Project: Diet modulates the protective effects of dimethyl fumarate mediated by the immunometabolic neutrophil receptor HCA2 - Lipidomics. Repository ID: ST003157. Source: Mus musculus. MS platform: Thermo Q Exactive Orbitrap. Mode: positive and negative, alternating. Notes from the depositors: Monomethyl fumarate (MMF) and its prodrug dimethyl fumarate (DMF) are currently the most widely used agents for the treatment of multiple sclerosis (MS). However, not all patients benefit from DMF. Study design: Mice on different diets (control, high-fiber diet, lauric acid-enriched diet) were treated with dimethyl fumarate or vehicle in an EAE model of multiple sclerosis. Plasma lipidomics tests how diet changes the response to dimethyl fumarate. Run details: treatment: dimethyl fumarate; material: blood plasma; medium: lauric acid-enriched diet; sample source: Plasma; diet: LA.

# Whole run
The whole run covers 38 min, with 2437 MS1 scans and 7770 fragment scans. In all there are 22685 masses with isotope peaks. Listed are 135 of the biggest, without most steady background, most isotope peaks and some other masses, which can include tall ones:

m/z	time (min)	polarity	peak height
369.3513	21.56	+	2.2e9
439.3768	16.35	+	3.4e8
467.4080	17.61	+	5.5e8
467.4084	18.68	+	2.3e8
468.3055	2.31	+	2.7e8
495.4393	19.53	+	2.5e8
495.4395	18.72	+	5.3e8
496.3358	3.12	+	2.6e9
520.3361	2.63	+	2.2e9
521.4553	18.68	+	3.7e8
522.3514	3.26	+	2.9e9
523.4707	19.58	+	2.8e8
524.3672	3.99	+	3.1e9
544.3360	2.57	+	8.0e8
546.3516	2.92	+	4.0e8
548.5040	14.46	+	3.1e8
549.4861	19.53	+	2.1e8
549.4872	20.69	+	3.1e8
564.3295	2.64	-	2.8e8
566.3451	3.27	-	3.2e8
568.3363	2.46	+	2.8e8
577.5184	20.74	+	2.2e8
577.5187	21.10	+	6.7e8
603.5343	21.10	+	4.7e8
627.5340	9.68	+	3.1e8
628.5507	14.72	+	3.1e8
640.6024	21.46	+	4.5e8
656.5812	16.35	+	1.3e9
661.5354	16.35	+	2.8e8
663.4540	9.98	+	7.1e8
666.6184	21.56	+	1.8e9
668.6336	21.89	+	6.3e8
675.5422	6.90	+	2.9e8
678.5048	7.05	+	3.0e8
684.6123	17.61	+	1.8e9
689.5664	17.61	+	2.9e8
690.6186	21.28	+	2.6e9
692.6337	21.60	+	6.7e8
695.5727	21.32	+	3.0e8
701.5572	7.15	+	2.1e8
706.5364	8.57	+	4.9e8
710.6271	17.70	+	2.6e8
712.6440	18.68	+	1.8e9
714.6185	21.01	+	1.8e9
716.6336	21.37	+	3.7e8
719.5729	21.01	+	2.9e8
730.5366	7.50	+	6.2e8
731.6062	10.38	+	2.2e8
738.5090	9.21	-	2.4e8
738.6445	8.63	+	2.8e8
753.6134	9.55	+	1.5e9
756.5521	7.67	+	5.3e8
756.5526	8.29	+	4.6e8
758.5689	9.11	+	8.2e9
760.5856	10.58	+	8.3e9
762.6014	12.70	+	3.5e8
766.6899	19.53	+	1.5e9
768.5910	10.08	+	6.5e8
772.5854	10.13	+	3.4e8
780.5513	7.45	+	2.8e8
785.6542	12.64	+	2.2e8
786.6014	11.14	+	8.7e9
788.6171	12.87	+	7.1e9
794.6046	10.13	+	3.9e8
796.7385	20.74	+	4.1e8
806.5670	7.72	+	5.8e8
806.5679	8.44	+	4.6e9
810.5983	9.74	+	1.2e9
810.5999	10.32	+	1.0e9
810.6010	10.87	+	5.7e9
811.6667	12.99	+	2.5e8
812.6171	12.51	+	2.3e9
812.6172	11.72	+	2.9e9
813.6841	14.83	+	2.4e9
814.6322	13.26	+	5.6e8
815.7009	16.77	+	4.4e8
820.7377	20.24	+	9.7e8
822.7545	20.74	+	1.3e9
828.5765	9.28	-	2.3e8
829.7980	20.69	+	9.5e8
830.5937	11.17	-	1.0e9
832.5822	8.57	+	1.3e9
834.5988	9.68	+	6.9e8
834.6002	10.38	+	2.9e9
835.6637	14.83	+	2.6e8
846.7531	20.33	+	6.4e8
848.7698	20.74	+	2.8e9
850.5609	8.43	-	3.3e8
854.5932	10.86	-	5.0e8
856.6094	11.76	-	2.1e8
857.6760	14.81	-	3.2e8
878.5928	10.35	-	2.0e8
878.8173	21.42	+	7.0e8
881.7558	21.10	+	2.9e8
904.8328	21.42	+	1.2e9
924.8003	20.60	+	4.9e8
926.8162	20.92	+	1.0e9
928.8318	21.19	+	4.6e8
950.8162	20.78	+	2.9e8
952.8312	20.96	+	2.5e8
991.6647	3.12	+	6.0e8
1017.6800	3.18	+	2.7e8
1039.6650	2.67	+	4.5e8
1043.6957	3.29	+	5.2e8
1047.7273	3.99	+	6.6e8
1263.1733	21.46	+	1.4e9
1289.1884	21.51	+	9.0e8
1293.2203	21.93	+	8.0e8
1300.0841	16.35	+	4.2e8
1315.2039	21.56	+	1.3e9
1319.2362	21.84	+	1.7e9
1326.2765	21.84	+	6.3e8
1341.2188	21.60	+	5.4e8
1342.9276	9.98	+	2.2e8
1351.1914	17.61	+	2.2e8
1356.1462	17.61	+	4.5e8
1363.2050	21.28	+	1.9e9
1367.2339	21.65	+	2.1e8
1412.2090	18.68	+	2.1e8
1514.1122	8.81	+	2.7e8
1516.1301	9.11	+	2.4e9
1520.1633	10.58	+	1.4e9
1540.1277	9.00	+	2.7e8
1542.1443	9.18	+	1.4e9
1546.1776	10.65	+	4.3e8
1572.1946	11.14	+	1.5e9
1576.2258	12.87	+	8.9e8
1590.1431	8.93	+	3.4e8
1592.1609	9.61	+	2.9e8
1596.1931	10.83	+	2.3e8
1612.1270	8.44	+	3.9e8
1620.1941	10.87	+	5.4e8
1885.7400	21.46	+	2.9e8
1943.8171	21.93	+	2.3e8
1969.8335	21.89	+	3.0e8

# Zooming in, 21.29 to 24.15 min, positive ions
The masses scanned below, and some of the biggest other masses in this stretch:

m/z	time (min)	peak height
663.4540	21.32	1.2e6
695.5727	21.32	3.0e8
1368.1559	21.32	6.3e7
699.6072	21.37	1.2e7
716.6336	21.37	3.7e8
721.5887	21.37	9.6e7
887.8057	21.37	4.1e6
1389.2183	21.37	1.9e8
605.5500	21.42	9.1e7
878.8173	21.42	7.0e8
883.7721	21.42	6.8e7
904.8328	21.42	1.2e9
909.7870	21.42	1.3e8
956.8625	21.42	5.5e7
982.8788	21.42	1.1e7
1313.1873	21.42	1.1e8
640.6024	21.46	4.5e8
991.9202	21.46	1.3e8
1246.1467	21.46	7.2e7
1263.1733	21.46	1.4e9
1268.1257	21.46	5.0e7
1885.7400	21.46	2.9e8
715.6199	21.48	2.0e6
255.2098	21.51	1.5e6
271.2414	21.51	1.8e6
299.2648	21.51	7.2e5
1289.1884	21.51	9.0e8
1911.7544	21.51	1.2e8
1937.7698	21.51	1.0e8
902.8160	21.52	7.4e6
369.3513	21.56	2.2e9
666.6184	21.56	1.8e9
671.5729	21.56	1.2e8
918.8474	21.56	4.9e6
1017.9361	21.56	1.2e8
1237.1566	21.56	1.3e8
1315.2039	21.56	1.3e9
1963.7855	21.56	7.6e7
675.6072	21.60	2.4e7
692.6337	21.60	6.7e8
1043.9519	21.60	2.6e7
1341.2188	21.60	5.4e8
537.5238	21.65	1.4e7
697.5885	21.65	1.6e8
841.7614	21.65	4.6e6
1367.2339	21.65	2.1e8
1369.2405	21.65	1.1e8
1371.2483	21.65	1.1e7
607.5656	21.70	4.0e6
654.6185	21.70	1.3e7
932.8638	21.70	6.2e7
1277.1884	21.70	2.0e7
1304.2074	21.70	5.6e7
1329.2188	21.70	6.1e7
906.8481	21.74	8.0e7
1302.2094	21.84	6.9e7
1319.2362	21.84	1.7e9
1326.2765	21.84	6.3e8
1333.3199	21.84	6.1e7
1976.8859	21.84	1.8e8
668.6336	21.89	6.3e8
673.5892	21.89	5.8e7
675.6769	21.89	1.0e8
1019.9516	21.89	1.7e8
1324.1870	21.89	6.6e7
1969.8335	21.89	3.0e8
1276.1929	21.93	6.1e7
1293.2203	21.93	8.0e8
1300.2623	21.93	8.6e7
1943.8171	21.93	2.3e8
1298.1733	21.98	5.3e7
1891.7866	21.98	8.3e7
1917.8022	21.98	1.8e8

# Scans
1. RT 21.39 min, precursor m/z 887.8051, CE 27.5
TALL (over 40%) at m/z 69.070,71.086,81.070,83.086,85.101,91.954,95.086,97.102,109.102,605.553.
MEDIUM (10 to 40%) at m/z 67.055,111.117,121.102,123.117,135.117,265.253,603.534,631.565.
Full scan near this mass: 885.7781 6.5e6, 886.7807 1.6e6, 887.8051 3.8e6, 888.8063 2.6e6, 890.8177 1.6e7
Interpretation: Ion C57H107O6+, likely [M+H]+ of C57H106O6; structure open. Class: Glycerolipids.
Annotated peaks: 67.055 C5H7+; 69.070 C5H9+; 71.086 C5H11+; 81.070 C6H9+; 83.086 C6H11+; 85.101 C6H13+; 95.086 C7H11+; 97.102 C7H13+; 109.102 C8H13+; 111.117 C8H15+; 121.102 C9H13+; 123.117 C9H15+; 135.117 C10H15+; 265.253 C18H33O+; 603.534 C39H71O4+; 605.553 C39H73O4+; 631.565 C41H75O4+

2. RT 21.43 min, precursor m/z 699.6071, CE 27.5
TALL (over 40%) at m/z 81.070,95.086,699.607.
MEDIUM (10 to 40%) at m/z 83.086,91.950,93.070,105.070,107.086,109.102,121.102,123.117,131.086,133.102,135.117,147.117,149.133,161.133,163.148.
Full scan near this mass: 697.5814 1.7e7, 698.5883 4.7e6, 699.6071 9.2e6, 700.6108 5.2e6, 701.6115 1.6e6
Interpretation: Tentative composition C49H79O2+. This ion alone may not settle the call.
Annotated peaks: 81.070 C6H9+; 83.086 C6H11+; 93.070 C7H9+; 95.086 C7H11+; 105.070 C8H9+; 107.086 C8H11+; 109.102 C8H13+; 121.102 C9H13+; 123.117 C9H15+; 131.086 C10H11+; 133.102 C10H13+; 135.117 C10H15+; 147.117 C11H15+; 149.133 C11H17+; 161.133 C12H17+; 163.148 C12H19+; 699.607 C49H79O2+ precursor

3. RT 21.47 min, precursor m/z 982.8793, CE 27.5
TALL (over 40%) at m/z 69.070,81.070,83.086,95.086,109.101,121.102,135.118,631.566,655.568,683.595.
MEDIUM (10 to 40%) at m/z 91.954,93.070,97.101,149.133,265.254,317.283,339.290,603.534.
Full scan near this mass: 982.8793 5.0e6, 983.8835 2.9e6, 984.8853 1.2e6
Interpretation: Level 3: TG 60:5 | C63H112O6 | [M+NH4]+.
Annotated peaks: 69.070 C5H9+; 81.070 C6H9+; 83.086 C6H11+; 93.070 C7H9+; 95.086 C7H11+; 97.101 C7H13+; 109.101 C8H13+; 121.102 C9H13+; 135.118 C10H15+; 149.133 C11H17+; 265.254 C18H33O+; 317.283 C22H37O+; 339.290 C21H39O3+; 603.534 C39H71O4+; 631.566 C41H75O4+; 655.568 C43H75O4+; 683.595 C45H79O4+

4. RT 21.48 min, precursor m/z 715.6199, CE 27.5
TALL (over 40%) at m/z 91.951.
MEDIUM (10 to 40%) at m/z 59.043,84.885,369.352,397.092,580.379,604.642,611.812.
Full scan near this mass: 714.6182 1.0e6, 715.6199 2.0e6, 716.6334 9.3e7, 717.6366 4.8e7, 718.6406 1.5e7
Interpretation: Tentative composition C49H80NO2+. What was isolated is the M+1 isotope of that ion.

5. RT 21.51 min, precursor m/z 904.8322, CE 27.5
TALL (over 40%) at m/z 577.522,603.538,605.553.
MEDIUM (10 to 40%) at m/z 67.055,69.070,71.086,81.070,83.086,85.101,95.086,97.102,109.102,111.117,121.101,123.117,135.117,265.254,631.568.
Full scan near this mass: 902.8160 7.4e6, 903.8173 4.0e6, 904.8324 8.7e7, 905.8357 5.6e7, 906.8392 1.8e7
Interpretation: Tentative composition C57H108NO6+.

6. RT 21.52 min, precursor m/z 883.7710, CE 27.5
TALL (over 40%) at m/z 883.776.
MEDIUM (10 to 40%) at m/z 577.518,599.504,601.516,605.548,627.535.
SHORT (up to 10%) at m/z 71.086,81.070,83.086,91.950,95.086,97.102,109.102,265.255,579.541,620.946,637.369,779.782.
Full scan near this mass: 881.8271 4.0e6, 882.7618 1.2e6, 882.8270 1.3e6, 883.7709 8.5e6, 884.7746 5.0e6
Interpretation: Ion C55H104NaO6+, likely [M+Na]+ of C55H104O6; structure open. Class: Glycerolipids.
Annotated peaks: 71.086 C5H11+; 81.070 C6H9+; 83.086 C6H11+; 95.086 C7H11+; 97.102 C7H13+; 109.102 C8H13+; 265.255 C18H33O+; 579.541 C37H71O4+; 599.504 C37H68NaO4+; 627.535 C39H72NaO4+; 779.782 C51H103O4+; 883.776 C55H104NaO6+ precursor

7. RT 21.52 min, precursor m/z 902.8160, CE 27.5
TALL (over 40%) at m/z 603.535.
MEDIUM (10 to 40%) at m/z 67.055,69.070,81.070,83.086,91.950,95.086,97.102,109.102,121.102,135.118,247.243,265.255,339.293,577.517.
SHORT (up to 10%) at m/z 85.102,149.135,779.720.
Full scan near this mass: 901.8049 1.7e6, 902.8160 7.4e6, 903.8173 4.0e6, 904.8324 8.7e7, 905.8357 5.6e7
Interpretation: Lipid: TG 54:3 (C57H104O6, [M+NH4]+). Only the total of carbons and double bonds is known.
Annotated peaks: 67.055 C5H7+; 69.070 C5H9+; 81.070 C6H9+; 83.086 C6H11+; 85.102 C6H13+; 95.086 C7H11+; 97.102 C7H13+; 109.102 C8H13+; 121.102 C9H13+; 135.118 C10H15+; 149.135 C11H17+; 247.243 C18H31+; 265.255 C18H33O+; 577.517 C37H69O4+; 603.535 C39H71O4+; 779.720 C49H95O6+

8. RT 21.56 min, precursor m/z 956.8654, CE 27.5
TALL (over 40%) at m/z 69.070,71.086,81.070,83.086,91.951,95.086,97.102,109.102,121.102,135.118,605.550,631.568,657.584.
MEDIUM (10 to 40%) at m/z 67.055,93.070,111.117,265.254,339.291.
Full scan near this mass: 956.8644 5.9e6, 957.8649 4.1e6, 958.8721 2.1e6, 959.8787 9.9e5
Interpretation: [M+NH4]+ of TG 58:4, C61H110O6 (rule-based lipid annotation). Sum composition; the individual chains are not resolved.
Annotated peaks: 67.055 C5H7+; 69.070 C5H9+; 71.086 C5H11+; 81.070 C6H9+; 83.086 C6H11+; 93.070 C7H9+; 95.086 C7H11+; 97.102 C7H13+; 109.102 C8H13+; 111.117 C8H15+; 121.102 C9H13+; 135.118 C10H15+; 265.254 C18H33O+; 339.291 C21H39O3+; 605.550 C39H73O4+; 631.568 C41H75O4+; 657.584 C43H77O4+

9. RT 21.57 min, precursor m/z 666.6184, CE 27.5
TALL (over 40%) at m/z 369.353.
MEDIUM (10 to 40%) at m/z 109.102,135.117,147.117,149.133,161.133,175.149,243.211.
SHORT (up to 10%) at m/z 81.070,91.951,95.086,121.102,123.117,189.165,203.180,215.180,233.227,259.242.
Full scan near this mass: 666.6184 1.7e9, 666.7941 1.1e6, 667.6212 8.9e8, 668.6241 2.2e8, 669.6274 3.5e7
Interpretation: Level 3: CE 18:2 | C45H76O2 | [M+NH4]+. Double-bond position and branching are not determined.
Annotated peaks: 81.070 C6H9+; 95.086 C7H11+; 109.102 C8H13+; 121.102 C9H13+; 123.117 C9H15+; 135.117 C10H15+; 147.117 C11H15+; 149.133 C11H17+; 161.133 C12H17+; 175.149 C13H19+; 189.165 C14H21+; 203.180 C15H23+; 215.180 C16H23+; 233.227 C17H29+; 243.211 C18H27+; 259.242 C19H31+; 369.353 C27H45+

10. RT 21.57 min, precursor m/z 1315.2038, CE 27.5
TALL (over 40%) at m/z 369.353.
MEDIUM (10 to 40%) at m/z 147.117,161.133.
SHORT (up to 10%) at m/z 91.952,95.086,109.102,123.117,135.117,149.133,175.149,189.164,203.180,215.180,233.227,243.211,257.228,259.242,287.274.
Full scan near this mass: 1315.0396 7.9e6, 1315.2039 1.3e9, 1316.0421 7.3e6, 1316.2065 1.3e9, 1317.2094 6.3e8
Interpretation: Elutes with scan 9, and the two masses fit one molecule, C45H76O2, as [M+NH4]+ there and [2M+NH4]+ here. Lipid CE 18:2 (C45H76O2, [2M+NH4]+); chains and positions are not fixed. This ion alone may not settle the call.
Annotated peaks: 95.086 C7H11+; 109.102 C8H13+; 135.117 C10H15+; 147.117 C11H15+; 149.133 C11H17+; 161.133 C12H17+; 175.149 C13H19+; 189.164 C14H21+; 203.180 C15H23+; 233.227 C17H29+; 243.211 C18H27+; 257.228 C19H29+; 259.242 C19H31+; 287.274 C21H35+; 369.353 C27H45+

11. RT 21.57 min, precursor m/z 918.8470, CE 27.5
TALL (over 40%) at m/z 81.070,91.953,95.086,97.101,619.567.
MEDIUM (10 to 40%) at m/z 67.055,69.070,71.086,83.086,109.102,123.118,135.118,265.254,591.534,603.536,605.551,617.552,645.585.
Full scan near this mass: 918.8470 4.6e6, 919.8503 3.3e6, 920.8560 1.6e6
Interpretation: Level 3: TG 55:2 | C58H108O6 | [M+NH4]+.
Annotated peaks: 67.055 C5H7+; 69.070 C5H9+; 71.086 C5H11+; 81.070 C6H9+; 83.086 C6H11+; 95.086 C7H11+; 97.101 C7H13+; 109.102 C8H13+; 123.118 C9H15+; 135.118 C10H15+; 265.254 C18H33O+; 591.534 C38H71O4+; 603.536 C39H71O4+; 605.551 C39H73O4+; 617.552 C40H73O4+; 619.567 C40H75O4+; 645.585 C42H77O4+

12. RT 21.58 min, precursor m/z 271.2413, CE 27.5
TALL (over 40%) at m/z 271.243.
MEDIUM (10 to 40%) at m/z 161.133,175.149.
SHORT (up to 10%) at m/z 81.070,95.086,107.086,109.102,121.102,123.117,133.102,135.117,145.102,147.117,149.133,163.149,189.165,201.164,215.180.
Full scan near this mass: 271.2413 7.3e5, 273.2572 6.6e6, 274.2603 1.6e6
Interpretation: Composition C20H31+; not identified further.
Annotated peaks: 81.070 C6H9+; 95.086 C7H11+; 107.086 C8H11+; 109.102 C8H13+; 121.102 C9H13+; 123.117 C9H15+; 133.102 C10H13+; 135.117 C10H15+; 145.102 C11H13+; 147.117 C11H15+; 149.133 C11H17+; 161.133 C12H17+; 163.149 C12H19+; 175.149 C13H19+ loss of C7H12; 189.165 C14H21+ loss of C6H10; 201.164 C15H21+ loss of C5H10; 215.180 C16H23+ loss of C4H8; 271.243 C20H31+ precursor

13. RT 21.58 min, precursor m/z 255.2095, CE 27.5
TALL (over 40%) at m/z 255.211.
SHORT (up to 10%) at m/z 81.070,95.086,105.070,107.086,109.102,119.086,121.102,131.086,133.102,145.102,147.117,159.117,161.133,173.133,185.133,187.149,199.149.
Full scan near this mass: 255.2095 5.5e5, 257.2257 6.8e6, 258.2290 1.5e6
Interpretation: Composition C19H27+; not identified further. Class: Steroids and steroid derivatives.
Chance of each structure for C19H30O2 [M+H-2H2O]+: CC12C=CCC1C1C(O)CC3CC(O)CCC3(C)C1CC2, p=10%; not listed, p=90%
Annotated peaks: 81.070 C6H9+; 95.086 C7H11+; 105.070 C8H9+; 107.086 C8H11+; 109.102 C8H13+; 119.086 C9H11+; 121.102 C9H13+; 131.086 C10H11+; 133.102 C10H13+; 145.102 C11H13+; 147.117 C11H15+; 159.117 C12H15+ loss of C7H12; 161.133 C12H17+ loss of C7H10; 173.133 C13H17+ loss of C6H10; 185.133 C14H17+ loss of C5H10; 187.149 C14H19+ loss of C5H8; 199.149 C15H19+ loss of C4H8; 255.211 C19H27+ precursor

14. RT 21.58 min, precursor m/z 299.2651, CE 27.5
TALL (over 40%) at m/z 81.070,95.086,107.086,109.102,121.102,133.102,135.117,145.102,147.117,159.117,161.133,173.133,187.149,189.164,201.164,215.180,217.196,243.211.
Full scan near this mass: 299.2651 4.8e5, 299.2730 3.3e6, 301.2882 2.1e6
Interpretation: By mass alone: 95.086 C7H11+, 81.070 C6H9+. Formula: undetermined. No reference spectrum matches. The spectrum may be mixed.

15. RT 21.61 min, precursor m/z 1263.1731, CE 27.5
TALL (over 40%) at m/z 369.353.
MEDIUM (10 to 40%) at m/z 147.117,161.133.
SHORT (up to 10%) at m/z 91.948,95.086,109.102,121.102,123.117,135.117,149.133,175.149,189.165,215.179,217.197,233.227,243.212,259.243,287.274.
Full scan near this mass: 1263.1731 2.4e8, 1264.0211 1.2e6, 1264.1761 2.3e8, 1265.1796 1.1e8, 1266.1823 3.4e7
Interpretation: Lipid CE 16:1 (C43H74O2, [2M+NH4]+); chains and positions are not fixed. This ion alone may not settle the call.
Annotated peaks: 95.086 C7H11+; 109.102 C8H13+; 135.117 C10H15+; 147.117 C11H15+; 149.133 C11H17+; 161.133 C12H17+; 175.149 C13H19+; 189.165 C14H21+; 215.179 C16H23+; 233.227 C17H29+; 243.212 C18H27+; 259.243 C19H31+; 369.353 C27H45+

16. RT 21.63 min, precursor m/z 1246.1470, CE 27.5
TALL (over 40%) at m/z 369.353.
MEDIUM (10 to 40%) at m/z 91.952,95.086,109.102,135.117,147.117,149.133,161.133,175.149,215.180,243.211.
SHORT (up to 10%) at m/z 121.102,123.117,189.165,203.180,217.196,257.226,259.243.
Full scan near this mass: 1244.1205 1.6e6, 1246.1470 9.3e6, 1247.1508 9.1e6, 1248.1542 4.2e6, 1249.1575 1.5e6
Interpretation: Comes out with scan 15, and together they fit one molecule, C43H74O2, as [2M+NH4]+ there and [2M+H]+ here. Probably CE 16:1, C43H74O2, as [2M+H]+. This ion alone may not settle the call.
Annotated peaks: 95.086 C7H11+; 109.102 C8H13+; 121.102 C9H13+; 123.117 C9H15+; 135.117 C10H15+; 147.117 C11H15+; 149.133 C11H17+; 161.133 C12H17+; 175.149 C13H19+; 189.165 C14H21+; 203.180 C15H23+; 215.180 C16H23+; 217.196 C16H25+; 243.211 C18H27+; 257.226 C19H29+; 259.243 C19H31+; 369.353 C27H45+

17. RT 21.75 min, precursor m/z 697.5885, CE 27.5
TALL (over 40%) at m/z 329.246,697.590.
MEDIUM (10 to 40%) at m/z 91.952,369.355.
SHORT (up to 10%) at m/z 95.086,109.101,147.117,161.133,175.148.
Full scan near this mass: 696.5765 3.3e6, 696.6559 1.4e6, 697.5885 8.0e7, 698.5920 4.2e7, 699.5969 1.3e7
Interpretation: Ion C47H78NaO2+, likely [M+Na]+ of C47H78O2; structure open. Class: Steroids and steroid derivatives.
Annotated peaks: 95.086 C7H11+; 109.101 C8H13+; 147.117 C11H15+; 161.133 C12H17+; 369.355 C27H45+; 697.590 C47H78NaO2+ precursor

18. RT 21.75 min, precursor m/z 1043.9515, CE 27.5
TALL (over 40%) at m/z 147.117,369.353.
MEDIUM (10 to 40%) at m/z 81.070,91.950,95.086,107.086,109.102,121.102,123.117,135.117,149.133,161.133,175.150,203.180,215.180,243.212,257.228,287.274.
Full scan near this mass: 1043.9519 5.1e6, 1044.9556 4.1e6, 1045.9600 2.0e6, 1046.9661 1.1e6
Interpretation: By mass alone: 161.133 C12H17+, 149.133 C11H17+, 135.117 C10H15+, 123.117 C9H15+, 121.102 C9H13+, 109.102 C8H13+, 107.086 C8H11+, 95.086 C7H11+, 81.070 C6H9+. Formula: undetermined. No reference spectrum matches.

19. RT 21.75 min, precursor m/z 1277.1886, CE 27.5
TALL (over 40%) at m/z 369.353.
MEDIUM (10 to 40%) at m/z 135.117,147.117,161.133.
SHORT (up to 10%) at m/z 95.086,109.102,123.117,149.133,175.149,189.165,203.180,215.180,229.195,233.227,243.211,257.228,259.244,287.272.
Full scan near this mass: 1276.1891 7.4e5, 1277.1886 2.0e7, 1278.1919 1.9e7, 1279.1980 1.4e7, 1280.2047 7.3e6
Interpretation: By mass alone: 161.133 C12H17+, 147.117 C11H15+, 95.086 C7H11+. Formula: undetermined. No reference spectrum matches.

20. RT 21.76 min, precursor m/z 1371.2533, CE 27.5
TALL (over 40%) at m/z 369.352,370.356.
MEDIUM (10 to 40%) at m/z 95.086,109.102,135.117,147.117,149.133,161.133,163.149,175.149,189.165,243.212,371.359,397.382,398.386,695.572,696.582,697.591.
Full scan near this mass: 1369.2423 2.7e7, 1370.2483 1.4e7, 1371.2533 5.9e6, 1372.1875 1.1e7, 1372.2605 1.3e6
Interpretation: Composition C94H164NO4+; not identified further. Class: Steroids and steroid derivatives. This ion alone may not settle the call.
Annotated peaks: 95.086 C7H11+; 109.102 C8H13+; 135.117 C10H15+; 147.117 C11H15+; 149.133 C11H17+; 161.133 C12H17+; 163.149 C12H19+; 175.149 C13H19+; 189.165 C14H21+; 243.212 C18H27+; 369.352 C27H45+; 397.382 C29H49+

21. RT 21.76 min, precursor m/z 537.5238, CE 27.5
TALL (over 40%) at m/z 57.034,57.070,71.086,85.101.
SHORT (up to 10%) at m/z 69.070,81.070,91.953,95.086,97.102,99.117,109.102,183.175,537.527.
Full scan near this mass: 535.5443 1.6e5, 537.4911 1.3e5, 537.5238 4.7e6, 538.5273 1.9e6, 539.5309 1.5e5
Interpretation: Tentative composition C35H69O3+.
Annotated peaks: 57.034 C3H5O+; 57.070 C4H9+; 71.086 C5H11+; 81.070 C6H9+; 85.101 C6H13+; 95.086 C7H11+; 97.102 C7H13+; 99.117 C7H15+; 109.102 C8H13+; 537.527 C35H69O3+ precursor

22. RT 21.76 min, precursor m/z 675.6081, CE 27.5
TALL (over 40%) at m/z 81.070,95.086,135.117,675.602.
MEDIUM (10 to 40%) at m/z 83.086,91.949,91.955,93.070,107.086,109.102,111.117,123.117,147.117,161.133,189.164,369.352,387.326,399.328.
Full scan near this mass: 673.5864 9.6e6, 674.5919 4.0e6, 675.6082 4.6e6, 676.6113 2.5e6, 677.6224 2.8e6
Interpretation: Elutes with scan 17, and the two masses fit one molecule, C47H78O2, as [M+Na]+ there and [M+H]+ here. Probably CE 20:3, C47H78O2, as [M+H]+. This ion alone may not settle the call.
Annotated peaks: 81.070 C6H9+; 83.086 C6H11+; 93.070 C7H9+; 95.086 C7H11+; 107.086 C8H11+; 109.102 C8H13+; 111.117 C8H15+; 123.117 C9H15+; 135.117 C10H15+; 147.117 C11H15+; 161.133 C12H17+; 189.164 C14H21+; 369.352 C27H45+; 387.326 C26H43O2+; 399.328 C27H43O2+; 675.602 C47H79O2+ precursor

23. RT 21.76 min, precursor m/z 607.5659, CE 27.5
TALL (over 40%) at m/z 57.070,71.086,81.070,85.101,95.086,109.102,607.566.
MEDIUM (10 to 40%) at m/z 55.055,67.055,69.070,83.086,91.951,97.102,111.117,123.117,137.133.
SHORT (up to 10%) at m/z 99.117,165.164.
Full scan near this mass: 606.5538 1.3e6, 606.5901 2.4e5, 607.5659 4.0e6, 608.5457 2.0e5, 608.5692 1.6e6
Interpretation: Ion C39H75O4+, likely [M+H-H2O]+ of C39H76O5; structure open. Class: Glycerolipids.
Annotated peaks: 55.055 C4H7+; 57.070 C4H9+; 67.055 C5H7+; 69.070 C5H9+; 71.086 C5H11+; 81.070 C6H9+; 83.086 C6H11+; 85.101 C6H13+; 95.086 C7H11+; 97.102 C7H13+; 99.117 C7H15+; 109.102 C8H13+; 111.117 C8H15+; 123.117 C9H15+; 137.133 C10H17+; 165.164 C12H21+; 607.566 C39H75O4+ precursor

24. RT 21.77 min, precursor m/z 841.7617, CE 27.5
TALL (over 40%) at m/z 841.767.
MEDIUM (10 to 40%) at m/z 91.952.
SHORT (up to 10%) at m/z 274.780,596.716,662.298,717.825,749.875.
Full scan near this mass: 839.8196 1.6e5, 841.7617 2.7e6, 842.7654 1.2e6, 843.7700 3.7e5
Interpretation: Tentative composition C53H102NaO5+. This ion alone may not settle the call.

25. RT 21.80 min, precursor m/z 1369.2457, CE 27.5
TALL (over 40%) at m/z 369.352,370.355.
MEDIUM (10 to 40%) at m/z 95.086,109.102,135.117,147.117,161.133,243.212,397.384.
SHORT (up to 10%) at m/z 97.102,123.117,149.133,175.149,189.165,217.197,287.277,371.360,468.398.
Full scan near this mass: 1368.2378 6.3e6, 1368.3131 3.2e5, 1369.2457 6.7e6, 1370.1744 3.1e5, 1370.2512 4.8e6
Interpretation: By mass alone: 147.117 C11H15+, 135.117 C10H15+, 109.102 C8H13+, 97.102 C7H13+. Formula: undetermined. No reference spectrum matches.

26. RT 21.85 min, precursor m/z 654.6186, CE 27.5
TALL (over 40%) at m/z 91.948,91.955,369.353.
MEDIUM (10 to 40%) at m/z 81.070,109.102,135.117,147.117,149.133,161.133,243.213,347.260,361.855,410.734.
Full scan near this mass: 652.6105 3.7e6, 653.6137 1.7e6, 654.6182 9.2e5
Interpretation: CE 17:1, C44H76O2, [M+NH4]+; cholesteryl ester by its class-specific fragments. The chain is known only by its carbons and double bonds.
Annotated peaks: 81.070 C6H9+; 109.102 C8H13+; 135.117 C10H15+; 147.117 C11H15+; 149.133 C11H17+; 161.133 C12H17+; 243.213 C18H27+; 369.353 C27H45+

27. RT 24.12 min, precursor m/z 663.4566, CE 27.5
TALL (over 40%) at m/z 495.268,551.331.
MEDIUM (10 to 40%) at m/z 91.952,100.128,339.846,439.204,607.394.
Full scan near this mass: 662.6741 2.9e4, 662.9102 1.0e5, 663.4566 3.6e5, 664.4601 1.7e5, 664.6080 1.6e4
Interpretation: [M+H]+ of C42H63O4P; probably Tris(2,4-di-tert-butylphenyl)phosphate, CC(C)(C)c1ccc(OP(=O)(Oc2ccc(C(C)(C)C)cc2C(C)(C)C)Oc2ccc(C(C)(C)C)cc2C(C)(C)C)c(C(C)(C)C)c1 or a near isomer.
Chance of each structure for C42H63O4P [M+H]+: Tris(2,4-di-tert-butylphenyl)phosphate, CC(C)(C)c1ccc(OP(=O)(Oc2ccc(C(C)(C)C)cc2C(C)(C)C)Oc2ccc(C(C)(C)C)cc2C(C)(C)C)c(C(C)(C)C)c1, p=38%; tris(3,5-ditert-butylphenyl) phosphate, CC(C)(C)c1cc(OP(=O)(Oc2cc(C(C)(C)C)cc(C(C)(C)C)c2)Oc2cc(C(C)(C)C)cc(C(C)(C)C)c2)cc(C(C)(C)C)c1, p=4%; not listed, p=58%
Annotated peaks: 439.204 C26H32O4P+; 495.268 C30H40O4P+; 551.331 C34H48O4P+; 607.394 C38H56O4P+ loss of C4H8

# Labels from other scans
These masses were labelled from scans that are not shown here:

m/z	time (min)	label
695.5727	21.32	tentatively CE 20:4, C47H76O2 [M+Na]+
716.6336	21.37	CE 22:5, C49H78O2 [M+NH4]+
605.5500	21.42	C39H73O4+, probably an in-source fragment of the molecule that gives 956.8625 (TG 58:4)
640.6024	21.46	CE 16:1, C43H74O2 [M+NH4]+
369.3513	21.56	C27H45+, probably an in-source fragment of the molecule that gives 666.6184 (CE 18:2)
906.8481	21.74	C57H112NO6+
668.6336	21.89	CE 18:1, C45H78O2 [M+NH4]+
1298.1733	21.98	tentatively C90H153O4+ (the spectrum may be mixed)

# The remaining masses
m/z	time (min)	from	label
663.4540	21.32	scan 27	likely Tris(2,4-di-tert-butylphenyl)phosphate or an isomer, C42H63O4P [M+H]+, usually a lab contaminant
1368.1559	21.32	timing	probably [2M+Na]+ of the molecule that gives 695.5727 (tentatively CE 20:4)
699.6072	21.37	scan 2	tentatively C49H79O2+
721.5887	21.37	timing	probably [M+Na]+ of the molecule that gives 716.6336 (CE 22:5)
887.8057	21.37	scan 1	probably C57H106O6 [M+H]+
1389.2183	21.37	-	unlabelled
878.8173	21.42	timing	probably [M+NH4]+ of the molecule that gives 883.7721 (C55H104O6)
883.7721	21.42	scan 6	probably C55H104O6 [M+Na]+
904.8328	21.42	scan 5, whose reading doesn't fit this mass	unlabelled
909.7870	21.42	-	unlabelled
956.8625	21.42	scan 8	TG 58:4, C61H110O6 [M+NH4]+
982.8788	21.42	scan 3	TG 60:5, C63H112O6 [M+NH4]+
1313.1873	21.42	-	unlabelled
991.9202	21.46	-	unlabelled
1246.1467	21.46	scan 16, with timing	probably [2M+H]+ of the molecule that gives 640.6024 (CE 16:1)
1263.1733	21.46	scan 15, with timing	probably [2M+NH4]+ of the molecule that gives 640.6024 (CE 16:1)
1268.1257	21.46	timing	probably [2M+Na]+ of the molecule that gives 640.6024 (CE 16:1)
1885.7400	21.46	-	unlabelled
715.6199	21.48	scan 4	perhaps an isotope peak of C49H80NO2+
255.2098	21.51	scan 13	C19H27+
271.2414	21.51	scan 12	C20H31+
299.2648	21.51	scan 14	unlabelled
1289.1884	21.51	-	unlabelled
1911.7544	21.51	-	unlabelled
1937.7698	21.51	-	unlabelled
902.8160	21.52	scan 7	TG 54:3, C57H104O6 [M+NH4]+
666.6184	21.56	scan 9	CE 18:2, C45H76O2 [M+NH4]+
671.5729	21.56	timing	probably [M+Na]+ of the molecule that gives 666.6184 (CE 18:2)
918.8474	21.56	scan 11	TG 55:2, C58H108O6 [M+NH4]+
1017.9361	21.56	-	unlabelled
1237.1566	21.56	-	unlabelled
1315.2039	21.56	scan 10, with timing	probably [2M+NH4]+ of the molecule that gives 666.6184 (CE 18:2)
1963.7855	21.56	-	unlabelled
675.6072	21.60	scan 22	likely CE 20:3, C47H78O2 [M+H]+
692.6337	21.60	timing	probably [M+NH4]+ of the molecule that gives 675.6072 (likely CE 20:3)
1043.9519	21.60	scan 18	unlabelled
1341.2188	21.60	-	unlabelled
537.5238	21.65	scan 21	tentatively C35H69O3+
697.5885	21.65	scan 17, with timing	probably [M+Na]+ of the molecule that gives 675.6072 (likely CE 20:3)
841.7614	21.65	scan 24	tentatively C53H102NaO5+
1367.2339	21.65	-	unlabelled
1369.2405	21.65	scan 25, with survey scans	probably an isotope peak of 1367.2339
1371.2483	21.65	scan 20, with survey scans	probably an isotope peak of 1367.2339, and not the ion that its scan alone suggests
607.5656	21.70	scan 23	probably C39H76O5 [M+H-H2O]+
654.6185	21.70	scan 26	CE 17:1, C44H76O2 [M+NH4]+
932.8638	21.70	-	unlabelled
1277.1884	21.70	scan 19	unlabelled
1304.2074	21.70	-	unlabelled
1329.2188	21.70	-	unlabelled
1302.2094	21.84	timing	probably [2M+H]+ of the molecule that gives 668.6336 (CE 18:1)
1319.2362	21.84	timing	probably [2M+NH4]+ of the molecule that gives 668.6336 (CE 18:1)
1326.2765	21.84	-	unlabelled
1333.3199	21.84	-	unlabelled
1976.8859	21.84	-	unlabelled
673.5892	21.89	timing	probably [M+Na]+ of the molecule that gives 668.6336 (CE 18:1)
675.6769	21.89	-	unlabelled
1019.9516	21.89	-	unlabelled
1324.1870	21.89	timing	probably [2M+Na]+ of the molecule that gives 668.6336 (CE 18:1)
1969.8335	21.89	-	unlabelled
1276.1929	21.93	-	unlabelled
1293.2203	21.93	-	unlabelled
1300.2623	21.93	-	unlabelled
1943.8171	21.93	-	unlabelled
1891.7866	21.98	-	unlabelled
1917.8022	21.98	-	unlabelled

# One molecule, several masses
- At 21.32 min, 2 masses probably come from one molecule, tentatively CE 20:4 (C47H76O2): 695.5727 [M+Na]+ and 1368.1559 [2M+Na]+.
- At 21.37 min, 2 masses probably come from one molecule, CE 22:5 (C49H78O2): 716.6336 [M+NH4]+ and 721.5887 [M+Na]+.
- At 21.42 min, 2 masses probably come from one molecule, TG 58:4 (C61H110O6): 956.8625 [M+NH4]+ and 605.5500 fragment.
- At 21.42 min, 2 masses probably come from one molecule, C55H104O6: 883.7721 [M+Na]+ and 878.8173 [M+NH4]+.
- At 21.46 min, 4 masses probably come from one molecule, CE 16:1 (C43H74O2): 640.6024 [M+NH4]+, 1246.1467 [2M+H]+, 1268.1257 [2M+Na]+ and 1263.1733 [2M+NH4]+.
- At 21.56 min, 4 masses probably come from one molecule, CE 18:2 (C45H76O2): 666.6184 [M+NH4]+, 671.5729 [M+Na]+, 1315.2039 [2M+NH4]+ and 369.3513 fragment.
- At 21.60 min, 3 masses probably come from one molecule, likely CE 20:3 (C47H78O2): 675.6072 [M+H]+, 697.5885 [M+Na]+ and 692.6337 [M+NH4]+.
- At 21.89 min, 5 masses probably come from one molecule, CE 18:1 (C45H78O2): 668.6336 [M+NH4]+, 673.5892 [M+Na]+, 1302.2094 [2M+H]+, 1324.1870 [2M+Na]+ and 1319.2362 [2M+NH4]+.